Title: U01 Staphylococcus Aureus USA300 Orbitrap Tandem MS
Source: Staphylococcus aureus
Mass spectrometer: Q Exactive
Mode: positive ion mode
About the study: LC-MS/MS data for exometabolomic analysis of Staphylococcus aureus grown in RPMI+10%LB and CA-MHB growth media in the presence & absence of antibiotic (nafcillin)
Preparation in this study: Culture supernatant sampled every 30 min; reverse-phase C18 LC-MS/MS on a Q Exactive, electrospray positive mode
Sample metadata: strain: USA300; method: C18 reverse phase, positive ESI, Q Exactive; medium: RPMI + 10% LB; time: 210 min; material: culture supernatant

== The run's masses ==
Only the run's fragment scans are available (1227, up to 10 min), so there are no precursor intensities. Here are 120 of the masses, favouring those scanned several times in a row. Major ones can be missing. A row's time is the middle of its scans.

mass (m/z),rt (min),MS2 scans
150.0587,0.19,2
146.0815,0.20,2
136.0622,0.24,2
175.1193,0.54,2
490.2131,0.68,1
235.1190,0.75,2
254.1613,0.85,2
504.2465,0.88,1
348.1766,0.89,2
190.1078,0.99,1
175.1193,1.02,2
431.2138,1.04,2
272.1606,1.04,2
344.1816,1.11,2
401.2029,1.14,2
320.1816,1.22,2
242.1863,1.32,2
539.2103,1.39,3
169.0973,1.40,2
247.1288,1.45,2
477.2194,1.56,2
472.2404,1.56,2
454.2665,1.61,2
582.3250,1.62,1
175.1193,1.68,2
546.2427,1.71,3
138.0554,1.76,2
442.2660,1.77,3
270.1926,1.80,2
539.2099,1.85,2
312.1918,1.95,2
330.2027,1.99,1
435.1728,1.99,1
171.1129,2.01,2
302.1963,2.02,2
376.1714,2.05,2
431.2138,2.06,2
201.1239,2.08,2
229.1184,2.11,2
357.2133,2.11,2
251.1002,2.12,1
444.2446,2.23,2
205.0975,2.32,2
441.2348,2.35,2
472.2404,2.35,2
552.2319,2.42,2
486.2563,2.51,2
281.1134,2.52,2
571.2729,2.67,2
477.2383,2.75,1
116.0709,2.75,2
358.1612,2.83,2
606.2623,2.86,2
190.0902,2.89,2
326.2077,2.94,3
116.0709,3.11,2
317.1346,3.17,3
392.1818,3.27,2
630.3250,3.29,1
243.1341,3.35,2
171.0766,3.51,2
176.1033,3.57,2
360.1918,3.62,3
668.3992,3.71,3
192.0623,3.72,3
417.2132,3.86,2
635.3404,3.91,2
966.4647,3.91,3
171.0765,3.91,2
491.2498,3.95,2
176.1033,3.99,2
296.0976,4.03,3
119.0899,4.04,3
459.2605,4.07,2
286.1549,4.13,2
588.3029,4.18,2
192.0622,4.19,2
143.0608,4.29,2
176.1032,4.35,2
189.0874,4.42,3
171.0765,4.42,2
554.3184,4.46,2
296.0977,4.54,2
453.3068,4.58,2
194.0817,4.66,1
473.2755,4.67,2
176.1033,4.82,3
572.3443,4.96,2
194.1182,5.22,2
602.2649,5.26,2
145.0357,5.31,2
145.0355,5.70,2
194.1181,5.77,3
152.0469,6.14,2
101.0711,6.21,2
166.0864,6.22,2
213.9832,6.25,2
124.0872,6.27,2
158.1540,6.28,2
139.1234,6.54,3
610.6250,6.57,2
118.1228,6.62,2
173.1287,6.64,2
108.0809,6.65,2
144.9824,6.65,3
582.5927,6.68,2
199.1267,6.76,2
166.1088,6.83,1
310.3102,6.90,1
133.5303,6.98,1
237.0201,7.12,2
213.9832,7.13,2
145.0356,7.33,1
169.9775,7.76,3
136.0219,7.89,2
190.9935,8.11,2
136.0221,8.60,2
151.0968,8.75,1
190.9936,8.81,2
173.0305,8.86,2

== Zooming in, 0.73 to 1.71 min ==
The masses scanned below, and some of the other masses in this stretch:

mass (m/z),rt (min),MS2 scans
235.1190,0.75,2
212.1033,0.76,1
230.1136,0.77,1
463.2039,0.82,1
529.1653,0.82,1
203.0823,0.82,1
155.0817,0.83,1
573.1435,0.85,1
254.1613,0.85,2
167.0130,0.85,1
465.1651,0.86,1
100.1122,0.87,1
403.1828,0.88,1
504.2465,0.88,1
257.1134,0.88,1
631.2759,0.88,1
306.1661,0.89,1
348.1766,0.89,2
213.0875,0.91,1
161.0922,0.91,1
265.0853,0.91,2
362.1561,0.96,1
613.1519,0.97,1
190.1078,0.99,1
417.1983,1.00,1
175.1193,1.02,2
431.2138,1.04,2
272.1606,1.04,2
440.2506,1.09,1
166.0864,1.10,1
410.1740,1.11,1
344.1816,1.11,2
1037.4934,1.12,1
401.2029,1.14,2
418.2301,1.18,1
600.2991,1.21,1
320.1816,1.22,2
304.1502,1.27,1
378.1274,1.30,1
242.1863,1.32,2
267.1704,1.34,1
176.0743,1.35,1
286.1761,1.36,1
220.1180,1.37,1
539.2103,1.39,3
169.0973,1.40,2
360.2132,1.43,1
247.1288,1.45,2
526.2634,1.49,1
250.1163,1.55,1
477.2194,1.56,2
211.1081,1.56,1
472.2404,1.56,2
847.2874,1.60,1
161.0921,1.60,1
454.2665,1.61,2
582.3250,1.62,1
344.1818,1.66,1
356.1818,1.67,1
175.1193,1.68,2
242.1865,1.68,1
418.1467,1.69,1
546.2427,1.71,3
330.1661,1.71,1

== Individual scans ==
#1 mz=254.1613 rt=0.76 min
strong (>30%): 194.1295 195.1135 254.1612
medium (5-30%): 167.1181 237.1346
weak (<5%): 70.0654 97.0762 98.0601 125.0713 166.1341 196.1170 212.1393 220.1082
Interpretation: Tentatively Verpacamide A, NC(N)=NCCCC1NC(=O)C2CCCN2C1=O or a related isomer (C11H19N5O2, [M+H]+).
Assigned peaks:
- 70.0654 = C4H8N+
- 125.0713 = C6H9N2O+
- 166.1341 = C9H16N3+
- 167.1181 = C9H15N2O+
- 194.1295 = C10H16N3O+
- 195.1135 = C10H15N2O2+
- 237.1346 = C11H17N4O2+
- 254.1612 = precursor

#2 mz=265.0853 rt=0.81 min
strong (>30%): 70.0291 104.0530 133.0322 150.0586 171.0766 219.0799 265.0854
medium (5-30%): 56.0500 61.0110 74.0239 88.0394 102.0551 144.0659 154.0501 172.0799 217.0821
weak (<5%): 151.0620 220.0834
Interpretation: Composition C9H17N2O5S+; not identified further.
Assigned peaks:
- 56.0500 = C3H6N+
- 61.0110 = C2H5S+
- 70.0291 = C3H4NO+
- 74.0239 = C2H4NO2+
- 88.0394 = C3H6NO2+
- 102.0551 = C4H8NO2+
- 104.0530 = C4H10NS+
- 133.0322 = C5H9O2S+
- 144.0659 = C6H10NO3+
- 150.0586 = C5H12NO2S+
- 154.0501 = C7H8NO3+
- 171.0766 = C7H11N2O3+
- 217.0821 = C8H13N2O5+
- 219.0799 = C8H15N2O3S+
- 265.0854 = precursor

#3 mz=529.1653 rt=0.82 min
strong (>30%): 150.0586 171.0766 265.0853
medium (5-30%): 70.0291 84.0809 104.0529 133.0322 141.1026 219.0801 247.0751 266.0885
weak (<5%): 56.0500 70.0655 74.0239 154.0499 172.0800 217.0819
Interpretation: Ion formula probably C18H33N4O10S2+. This ion alone may not settle the call.
Assigned peaks:
- 70.0291 = C3H4NO+
- 84.0809 = C5H10N+
- 104.0529 = C4H10NS+
- 133.0322 = C5H9O2S+
- 141.1026 = C7H13N2O+
- 150.0586 = C5H12NO2S+
- 171.0766 = C7H11N2O3+

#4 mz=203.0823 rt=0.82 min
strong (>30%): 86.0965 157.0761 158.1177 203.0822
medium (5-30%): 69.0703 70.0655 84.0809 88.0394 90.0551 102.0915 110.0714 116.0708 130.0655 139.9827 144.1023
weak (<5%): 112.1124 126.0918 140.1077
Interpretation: Ion formula probably C11H11N2O2+. This ion alone may not settle the call.

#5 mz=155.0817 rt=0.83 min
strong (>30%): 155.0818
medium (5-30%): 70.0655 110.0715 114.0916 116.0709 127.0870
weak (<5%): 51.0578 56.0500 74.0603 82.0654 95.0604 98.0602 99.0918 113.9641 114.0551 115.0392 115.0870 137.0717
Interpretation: Composition C7H11N2O2+; not identified further.
Assigned peaks:
- 56.0500 = C3H6N+
- 70.0655 = C4H8N+
- 74.0603 = C3H8NO+
- 82.0654 = C5H8N+
- 95.0604 = C5H7N2+
- 98.0602 = C5H8NO+
- 99.0918 = C5H11N2+
- 114.0551 = C5H8NO2+
- 116.0709 = C5H10NO2+
- 127.0870 = C6H11N2O+
- 137.0717 = C7H9N2O+
- 155.0818 = precursor
Structure candidates, most likely first:
- Cyclo-prolylglycine, O=C1NCC(=O)N2CCCC12 as [M+H]+: 38%
- Glycyl-L-proline, NCC(=O)N1CCCC1C(=O)O as [M+H-H2O]+: 8%
- other: 54%

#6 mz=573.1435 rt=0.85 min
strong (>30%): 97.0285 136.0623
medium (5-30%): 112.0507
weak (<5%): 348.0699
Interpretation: Level 2: C19H25N8O11P | [M+H]+ | Nc1ccn(C2OC(CO)C(OP(=O)(O)OCC3OC(n4cnc5c(N)ncnc54)C(O)C3O)C2O)c(=O)n1.
Assigned peaks:
- 97.0285 = C5H5O2+
- 112.0507 = C4H6N3O+ from *n1ccc(N)nc1=O
- 136.0623 = C5H6N5+ protonated adenine

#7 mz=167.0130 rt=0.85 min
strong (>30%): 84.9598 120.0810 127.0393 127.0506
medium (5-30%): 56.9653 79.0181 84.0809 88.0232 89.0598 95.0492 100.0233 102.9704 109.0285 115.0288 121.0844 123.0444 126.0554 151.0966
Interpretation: No confident formula. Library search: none.

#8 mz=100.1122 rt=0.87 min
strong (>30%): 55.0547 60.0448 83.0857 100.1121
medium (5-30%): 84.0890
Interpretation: Composition C6H14N+; not identified further.
Assigned peaks:
- 55.0547 = C4H7+
- 83.0857 = C6H11+
- 100.1121 = precursor

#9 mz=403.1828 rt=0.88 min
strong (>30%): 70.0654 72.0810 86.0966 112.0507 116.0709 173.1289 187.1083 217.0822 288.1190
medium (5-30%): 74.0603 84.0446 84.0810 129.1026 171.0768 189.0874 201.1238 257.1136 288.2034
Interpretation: Small ions: 173.1289 C8H17N2O2+, 171.0768 C7H11N2O3+, 129.1026 C6H13N2O+, 116.0709 C5H10NO2+, 112.0507 C4H6N3O+, 86.0966 C5H12N+, 84.0810 C5H10N+, 84.0446 C4H6NO+, 74.0603 C3H8NO+, 72.0810 C4H10N+, 70.0654 C4H8N+. Often a marker: 86.0966 (leucine or isoleucine immonium), 70.0654 (proline immonium); isomers are possible. Ranked ion formulas (unconfirmed): C16H27N4O8+ 0.29. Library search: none.

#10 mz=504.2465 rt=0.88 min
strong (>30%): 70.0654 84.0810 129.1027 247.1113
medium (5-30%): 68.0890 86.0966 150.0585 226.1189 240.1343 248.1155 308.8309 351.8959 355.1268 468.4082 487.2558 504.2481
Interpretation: C21H38N5O7S+; most likely C21H37N5O7S as [M+H]+. No structure assigned.
Assigned peaks:
- 70.0654 = C4H8N+
- 84.0810 = C5H10N+
- 86.0966 = C5H12N+
- 129.1027 = C6H13N2O+
- 150.0585 = C5H12NO2S+
- 226.1189 = C10H16N3O3+
- 240.1343 = C11H18N3O3+
- 504.2481 = precursor
Structure candidates for C21H37N5O7S [M+H]+, most likely first:
- CSCCC(NC(=O)C1CCCN1C(=O)C(CCC(=O)O)NC(=O)C(N)CCCCN)C(=O)O (in silico): 22%
- other: 78%

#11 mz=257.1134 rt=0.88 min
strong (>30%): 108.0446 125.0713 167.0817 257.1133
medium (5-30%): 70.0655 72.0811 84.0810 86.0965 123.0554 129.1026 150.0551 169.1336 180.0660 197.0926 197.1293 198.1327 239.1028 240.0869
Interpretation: [M+H]+ of C11H16N2O5; best candidate, uncertain: 1-(beta-Ribofuranosyl)-1,4-dihydronicotinamide, NC(=O)C1=CN(C2OC(CO)C(O)C2O)C=CC1.
Assigned peaks:
- 70.0655 = C4H8N+
- 72.0811 = C4H10N+
- 84.0810 = C5H10N+
- 86.0965 = C5H12N+
- 108.0446 = C6H6NO+
- 123.0554 = C6H7N2O+
- 125.0713 = C6H9N2O+
- 129.1026 = C6H13N2O+
- 150.0551 = C8H8NO2+
- 167.0817 = C8H11N2O2+
- 169.1336 = C9H17N2O+
- 180.0660 = C9H10NO3+
- 197.0926 = C9H13N2O3+
- 239.1028 = C11H15N2O4+
- 240.0869 = C11H14NO5+
- 257.1133 = precursor
Structure candidates for C11H16N2O5 [M+H]+, most likely first:
- 1-(beta-Ribofuranosyl)-1,4-dihydronicotinamide, NC(=O)C1=CN(C2OC(CO)C(O)C2O)C=CC1: 50%
- O=C(NC1OC(CO)C(O)C1O)C1C=NC=CC1: 6%
- other: 44%

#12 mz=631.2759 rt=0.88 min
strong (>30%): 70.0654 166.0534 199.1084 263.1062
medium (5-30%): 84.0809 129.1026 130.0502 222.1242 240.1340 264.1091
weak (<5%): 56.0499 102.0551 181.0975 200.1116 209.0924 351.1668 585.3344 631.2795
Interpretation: Composition C26H43N6O10S+; not identified further.
Assigned peaks:
- 70.0654 = C4H8N+
- 84.0809 = C5H10N+
- 129.1026 = C6H13N2O+
- 130.0502 = C5H8NO3+
- 166.0534 = C5H12NO3S+
- 199.1084 = C9H15N2O3+
- 222.1242 = C11H16N3O2+
- 240.1340 = C11H18N3O3+
- 631.2795 = precursor

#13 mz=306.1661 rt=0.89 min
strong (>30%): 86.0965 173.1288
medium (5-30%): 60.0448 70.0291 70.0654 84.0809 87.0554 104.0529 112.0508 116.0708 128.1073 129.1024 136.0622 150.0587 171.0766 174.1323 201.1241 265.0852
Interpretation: C12H24N3O6+; most likely C12H23N3O6 as [M+H]+. No structure assigned.
Assigned peaks:
- 60.0448 = C2H6NO+
- 70.0291 = C3H4NO+
- 70.0654 = C4H8N+
- 84.0809 = C5H10N+
- 86.0965 = C5H12N+
- 87.0554 = C3H7N2O+
- 112.0508 = C4H6N3O+
- 116.0708 = C5H10NO2+
- 128.1073 = C7H14NO+
- 129.1024 = C6H13N2O+
- 171.0766 = C7H11N2O3+
- 173.1288 = C8H17N2O2+
- 201.1241 = C9H17N2O3+
Structure candidates for C12H23N3O6 [M+H]+, most likely first:
- Ser-Leu-Ser, CC(C)CC(NC(=O)C(N)CO)C(=O)NC(CO)C(=O)O: 16%
- Ser-Ile-Ser, CCC(C)C(NC(=O)C(N)CO)C(=O)NC(CO)C(=O)O: 4%
- other: 80%

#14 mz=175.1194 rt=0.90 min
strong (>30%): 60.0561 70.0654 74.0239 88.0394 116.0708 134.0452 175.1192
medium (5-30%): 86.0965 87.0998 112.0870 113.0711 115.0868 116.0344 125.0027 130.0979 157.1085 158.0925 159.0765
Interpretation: C6H15N4O2+; most likely C6H14N4O2 as [M+H]+. No structure assigned.
Assigned peaks:
- 70.0654 = C4H8N+
- 74.0239 = C2H4NO2+
- 86.0965 = C5H12N+
- 88.0394 = C3H6NO2+
- 112.0870 = C5H10N3+
- 113.0711 = C5H9N2O+
- 115.0868 = C5H11N2O+
- 116.0708 = C5H10NO2+
- 130.0979 = C5H12N3O+
- 157.1085 = C6H13N4O+
- 158.0925 = C6H12N3O2+
- 175.1192 = precursor
Structure candidates for C6H14N4O2 [M+H]+, most likely first:
- Arginine, NC(N)=NCCCC(N)C(=O)O: 24%
- other: 76%

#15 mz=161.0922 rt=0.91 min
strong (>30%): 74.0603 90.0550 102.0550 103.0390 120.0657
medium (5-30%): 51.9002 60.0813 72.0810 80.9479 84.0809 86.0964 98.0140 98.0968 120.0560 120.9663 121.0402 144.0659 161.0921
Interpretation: Composition C6H13N2O3+; not identified further.
Assigned peaks:
- 60.0813 = C3H10N+
- 72.0810 = C4H10N+
- 74.0603 = C3H8NO+
- 84.0809 = C5H10N+
- 86.0964 = C5H12N+
- 90.0550 = C3H8NO2+
- 102.0550 = C4H8NO2+
- 103.0390 = C4H7O3+
- 120.0657 = C4H10NO3+
- 144.0659 = C6H10NO3+
- 161.0921 = precursor

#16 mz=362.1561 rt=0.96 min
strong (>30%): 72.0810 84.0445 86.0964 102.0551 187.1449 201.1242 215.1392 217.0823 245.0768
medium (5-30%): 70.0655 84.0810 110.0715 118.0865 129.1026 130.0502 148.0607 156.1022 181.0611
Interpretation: C14H24N3O8+; most likely C14H23N3O8 as [M+H]+. No structure assigned.
Assigned peaks:
- 70.0655 = C4H8N+
- 72.0810 = C4H10N+
- 84.0445 = C4H6NO+
- 84.0810 = C5H10N+
- 86.0964 = C5H12N+
- 102.0551 = C4H8NO2+
- 110.0715 = C5H8N3+
- 118.0865 = C5H12NO2+
- 129.1026 = C6H13N2O+
- 130.0502 = C5H8NO3+
- 148.0607 = C5H10NO4+
- 156.1022 = C8H14NO2+
- 181.0611 = C8H9N2O3+
- 187.1449 = C9H19N2O2+
- 201.1242 = C9H17N2O3+
- 215.1392 = C10H19N2O3+
- 217.0823 = C8H13N2O5+
- 245.0768 = C9H13N2O6+

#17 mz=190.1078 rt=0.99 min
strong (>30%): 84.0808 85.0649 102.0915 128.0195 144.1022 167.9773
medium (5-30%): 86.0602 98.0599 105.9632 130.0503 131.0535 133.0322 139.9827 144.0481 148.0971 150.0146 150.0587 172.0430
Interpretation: Composition C8H16NO4+; not identified further. Likely class: Carboxylic acids and derivatives.
Assigned peaks:
- 84.0808 = C5H10N+
- 85.0649 = C5H9O+
- 86.0602 = C4H8NO+
- 98.0599 = C5H8NO+
- 102.0915 = C5H12NO+
- 130.0503 = C5H8NO3+
- 144.1022 = C7H14NO2+
- 148.0971 = C6H14NO3+

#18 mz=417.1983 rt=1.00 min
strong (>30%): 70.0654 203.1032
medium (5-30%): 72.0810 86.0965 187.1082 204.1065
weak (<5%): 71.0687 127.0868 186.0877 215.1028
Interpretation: C17H29N4O8+; most likely C17H28N4O8 as [M+H]+. No structure assigned. Likely class: Polypeptides.
Assigned peaks:
- 70.0654 = C4H8N+
- 72.0810 = C4H10N+
- 86.0965 = C5H12N+
- 187.1082 = C8H15N2O3+
- 203.1032 = C8H15N2O4+
Structure candidates for C17H28N4O8 [M+H]+, most likely first:
- CC(C)C(NC(=O)C(N)CC(=O)O)C(=O)N1CCCC1C(=O)NC(CO)C(=O)O (in silico): 16%
- other: 84%

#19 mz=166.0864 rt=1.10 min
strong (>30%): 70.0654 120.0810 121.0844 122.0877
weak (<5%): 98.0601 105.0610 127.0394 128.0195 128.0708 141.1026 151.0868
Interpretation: [M+H]+ of C9H11NO2, probably Phenylalanine, NC(Cc1ccccc1)C(=O)O.
Assigned peaks:
- 70.0654 = C4H8N+
- 120.0810 = C8H10N+ phenylalanine immonium
Structure candidates for C9H11NO2 [M+H]+, most likely first:
- Phenylalanine, NC(Cc1ccccc1)C(=O)O: 87%
- other: 13%

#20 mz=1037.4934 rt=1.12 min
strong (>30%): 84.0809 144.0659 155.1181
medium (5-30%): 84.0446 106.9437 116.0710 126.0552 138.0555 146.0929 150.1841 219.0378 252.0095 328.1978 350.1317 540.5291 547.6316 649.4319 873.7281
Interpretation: Small ions: 144.0659 C6H10NO3+, 138.0555 C7H8NO2+, 126.0552 C6H8NO2+, 116.0710 C5H10NO2+, 84.0809 C5H10N+, 84.0446 C4H6NO+. Often a marker: 84.0809 (lysine or pipecolate immonium); isomers are possible. No confident formula. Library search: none.

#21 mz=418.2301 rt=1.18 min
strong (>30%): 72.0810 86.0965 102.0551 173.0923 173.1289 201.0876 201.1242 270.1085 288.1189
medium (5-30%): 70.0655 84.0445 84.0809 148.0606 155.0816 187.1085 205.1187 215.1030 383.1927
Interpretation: Ion formula probably C17H32N5O7+.
Assigned peaks:
- 70.0655 = C4H8N+
- 72.0810 = C4H10N+
- 84.0445 = C4H6NO+
- 84.0809 = C5H10N+
- 86.0965 = C5H12N+
- 102.0551 = C4H8NO2+
- 148.0606 = C5H10NO4+
- 155.0816 = C7H11N2O2+
- 173.0923 = C7H13N2O3+
- 173.1289 = C8H17N2O2+
- 187.1085 = C8H15N2O3+
- 201.0876 = C8H13N2O4+
- 201.1242 = C9H17N2O3+
- 205.1187 = C8H17N2O4+
- 215.1030 = C9H15N2O4+
- 270.1085 = C11H16N3O5+
- 288.1189 = C11H18N3O6+
- 383.1927 = C17H27N4O6+

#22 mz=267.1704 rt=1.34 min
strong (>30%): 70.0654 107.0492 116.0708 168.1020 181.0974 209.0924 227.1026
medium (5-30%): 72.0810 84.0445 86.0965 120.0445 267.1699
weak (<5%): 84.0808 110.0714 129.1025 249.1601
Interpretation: Ion formula probably C14H23N2O3+.
Assigned peaks:
- 70.0654 = C4H8N+
- 72.0810 = C4H10N+
- 84.0445 = C4H6NO+
- 84.0808 = C5H10N+
- 86.0965 = C5H12N+
- 107.0492 = C7H7O+
- 116.0708 = C5H10NO2+
- 120.0445 = C7H6NO+
- 168.1020 = C9H14NO2+
- 181.0974 = C9H13N2O2+
- 209.0924 = C10H13N2O3+
- 267.1699 = precursor

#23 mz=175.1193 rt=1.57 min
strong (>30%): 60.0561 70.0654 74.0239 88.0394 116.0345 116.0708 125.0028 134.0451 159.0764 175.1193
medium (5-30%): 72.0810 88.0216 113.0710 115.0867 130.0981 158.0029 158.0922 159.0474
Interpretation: C6H15N4O2+; most likely C6H14N4O2 as [M+H]+. No structure assigned.
Assigned peaks:
- 70.0654 = C4H8N+
- 72.0810 = C4H10N+
- 74.0239 = C2H4NO2+
- 88.0394 = C3H6NO2+
- 113.0710 = C5H9N2O+
- 115.0867 = C5H11N2O+
- 116.0708 = C5H10NO2+
- 130.0981 = C5H12N3O+
- 158.0922 = C6H12N3O2+
- 175.1193 = precursor
Structure candidates for C6H14N4O2 [M+H]+, most likely first:
- Arginine, NC(N)=NCCCC(N)C(=O)O: 34%
- other: 66%

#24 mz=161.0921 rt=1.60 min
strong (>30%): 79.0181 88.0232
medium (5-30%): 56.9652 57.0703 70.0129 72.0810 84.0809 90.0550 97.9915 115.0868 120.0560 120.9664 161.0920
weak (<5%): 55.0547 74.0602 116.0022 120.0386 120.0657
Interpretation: C6H13N2O3+; most likely C6H12N2O3 as [M+H]+. No structure assigned. Much of the strong signal is not assigned to this ion.

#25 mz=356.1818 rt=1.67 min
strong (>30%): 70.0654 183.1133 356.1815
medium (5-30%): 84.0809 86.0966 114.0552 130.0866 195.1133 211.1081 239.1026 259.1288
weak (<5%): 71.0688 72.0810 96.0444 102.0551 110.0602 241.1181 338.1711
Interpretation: C16H26N3O6+; most likely C16H25N3O6 as [M+H]+. No structure assigned.
Assigned peaks:
- 70.0654 = C4H8N+
- 84.0809 = C5H10N+
- 86.0966 = C5H12N+
- 102.0551 = C4H8NO2+
- 114.0552 = C5H8NO2+
- 130.0866 = C6H12NO2+
- 183.1133 = C9H15N2O2+
- 195.1133 = C10H15N2O2+
- 211.1081 = C10H15N2O3+
- 239.1026 = C11H15N2O4+
- 241.1181 = C11H17N2O4+
- 259.1288 = C11H19N2O5+
- 356.1815 = precursor

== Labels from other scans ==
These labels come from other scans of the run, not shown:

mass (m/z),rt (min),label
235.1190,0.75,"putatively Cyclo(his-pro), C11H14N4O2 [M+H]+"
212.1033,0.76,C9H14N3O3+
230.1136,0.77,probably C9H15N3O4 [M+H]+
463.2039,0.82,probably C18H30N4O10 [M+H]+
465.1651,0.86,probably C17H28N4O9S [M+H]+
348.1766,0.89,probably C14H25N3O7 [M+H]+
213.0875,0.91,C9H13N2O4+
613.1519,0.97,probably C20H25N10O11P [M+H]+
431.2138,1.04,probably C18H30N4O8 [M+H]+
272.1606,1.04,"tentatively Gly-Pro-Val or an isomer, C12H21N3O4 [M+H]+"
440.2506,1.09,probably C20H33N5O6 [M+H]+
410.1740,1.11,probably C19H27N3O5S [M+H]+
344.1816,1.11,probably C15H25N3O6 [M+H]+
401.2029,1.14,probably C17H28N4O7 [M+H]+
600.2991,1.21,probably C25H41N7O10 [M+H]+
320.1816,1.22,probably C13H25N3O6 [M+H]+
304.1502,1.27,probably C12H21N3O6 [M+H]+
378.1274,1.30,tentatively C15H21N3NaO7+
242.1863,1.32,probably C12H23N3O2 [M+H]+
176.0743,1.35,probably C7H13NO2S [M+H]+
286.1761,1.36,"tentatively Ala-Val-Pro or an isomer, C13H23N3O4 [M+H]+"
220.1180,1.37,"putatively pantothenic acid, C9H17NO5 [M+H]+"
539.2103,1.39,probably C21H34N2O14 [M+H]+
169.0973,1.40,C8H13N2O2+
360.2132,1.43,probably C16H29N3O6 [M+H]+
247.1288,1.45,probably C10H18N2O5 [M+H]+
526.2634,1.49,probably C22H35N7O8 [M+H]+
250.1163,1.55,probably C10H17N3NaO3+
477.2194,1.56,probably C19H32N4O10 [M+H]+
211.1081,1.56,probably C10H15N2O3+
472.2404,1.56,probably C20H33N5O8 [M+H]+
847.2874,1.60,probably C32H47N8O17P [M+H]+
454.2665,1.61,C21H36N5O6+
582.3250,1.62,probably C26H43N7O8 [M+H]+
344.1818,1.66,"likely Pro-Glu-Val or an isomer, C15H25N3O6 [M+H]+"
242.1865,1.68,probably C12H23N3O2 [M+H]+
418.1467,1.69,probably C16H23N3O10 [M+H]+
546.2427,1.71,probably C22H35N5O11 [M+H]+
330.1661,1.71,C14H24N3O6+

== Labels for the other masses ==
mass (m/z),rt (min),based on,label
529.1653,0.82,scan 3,tentatively C18H33N4O10S2+
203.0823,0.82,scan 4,tentatively C11H11N2O2+
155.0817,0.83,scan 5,C7H11N2O2+
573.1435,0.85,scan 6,"putatively Nc1ccn(C2OC(CO)C(OP(=O)(O)OCC3OC(n4cnc5c(N)ncnc54)C(O)C3O)C2O)c(=O)n1, C19H25N8O11P [M+H]+"
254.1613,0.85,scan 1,"tentatively Verpacamide A or an isomer, C11H19N5O2 [M+H]+"
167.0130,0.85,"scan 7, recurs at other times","unknown (perhaps background, or a peak's tail)"
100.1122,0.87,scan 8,C6H14N+
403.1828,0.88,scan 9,unknown
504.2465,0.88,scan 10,probably C21H37N5O7S [M+H]+
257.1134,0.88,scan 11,"tentatively 1-(beta-Ribofuranosyl)-1,4-dihydronicotinamide, C11H16N2O5 [M+H]+"
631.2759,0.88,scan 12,C26H43N6O10S+
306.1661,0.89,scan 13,probably C12H23N3O6 [M+H]+
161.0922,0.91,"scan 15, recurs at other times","C6H13N2O3+ (perhaps background, or a peak's tail)"
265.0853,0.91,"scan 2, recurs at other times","C9H17N2O5S+ (perhaps background, or a peak's tail)"
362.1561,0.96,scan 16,probably C14H23N3O8 [M+H]+
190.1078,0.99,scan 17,C8H16NO4+
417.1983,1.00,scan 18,probably C17H28N4O8 [M+H]+
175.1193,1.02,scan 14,probably C6H14N4O2 [M+H]+
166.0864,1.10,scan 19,"likely Phenylalanine, C9H11NO2 [M+H]+"
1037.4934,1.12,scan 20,unknown
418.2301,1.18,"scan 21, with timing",probably [M+NH4]+ of the molecule that gives 401.2029 (C17H28N4O7)
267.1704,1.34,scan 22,tentatively C14H23N2O3+
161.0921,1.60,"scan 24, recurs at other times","probably C6H12N2O3 [M+H]+ (the spectrum may be mixed) (perhaps background, or a peak's tail)"
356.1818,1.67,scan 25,probably C16H25N3O6 [M+H]+
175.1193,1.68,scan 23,probably C6H14N4O2 [M+H]+

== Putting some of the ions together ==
- At 1.14 min, 2 masses probably come from one molecule, C17H28N4O7: 401.2029 [M+H]+ and 418.2301 [M+NH4]+.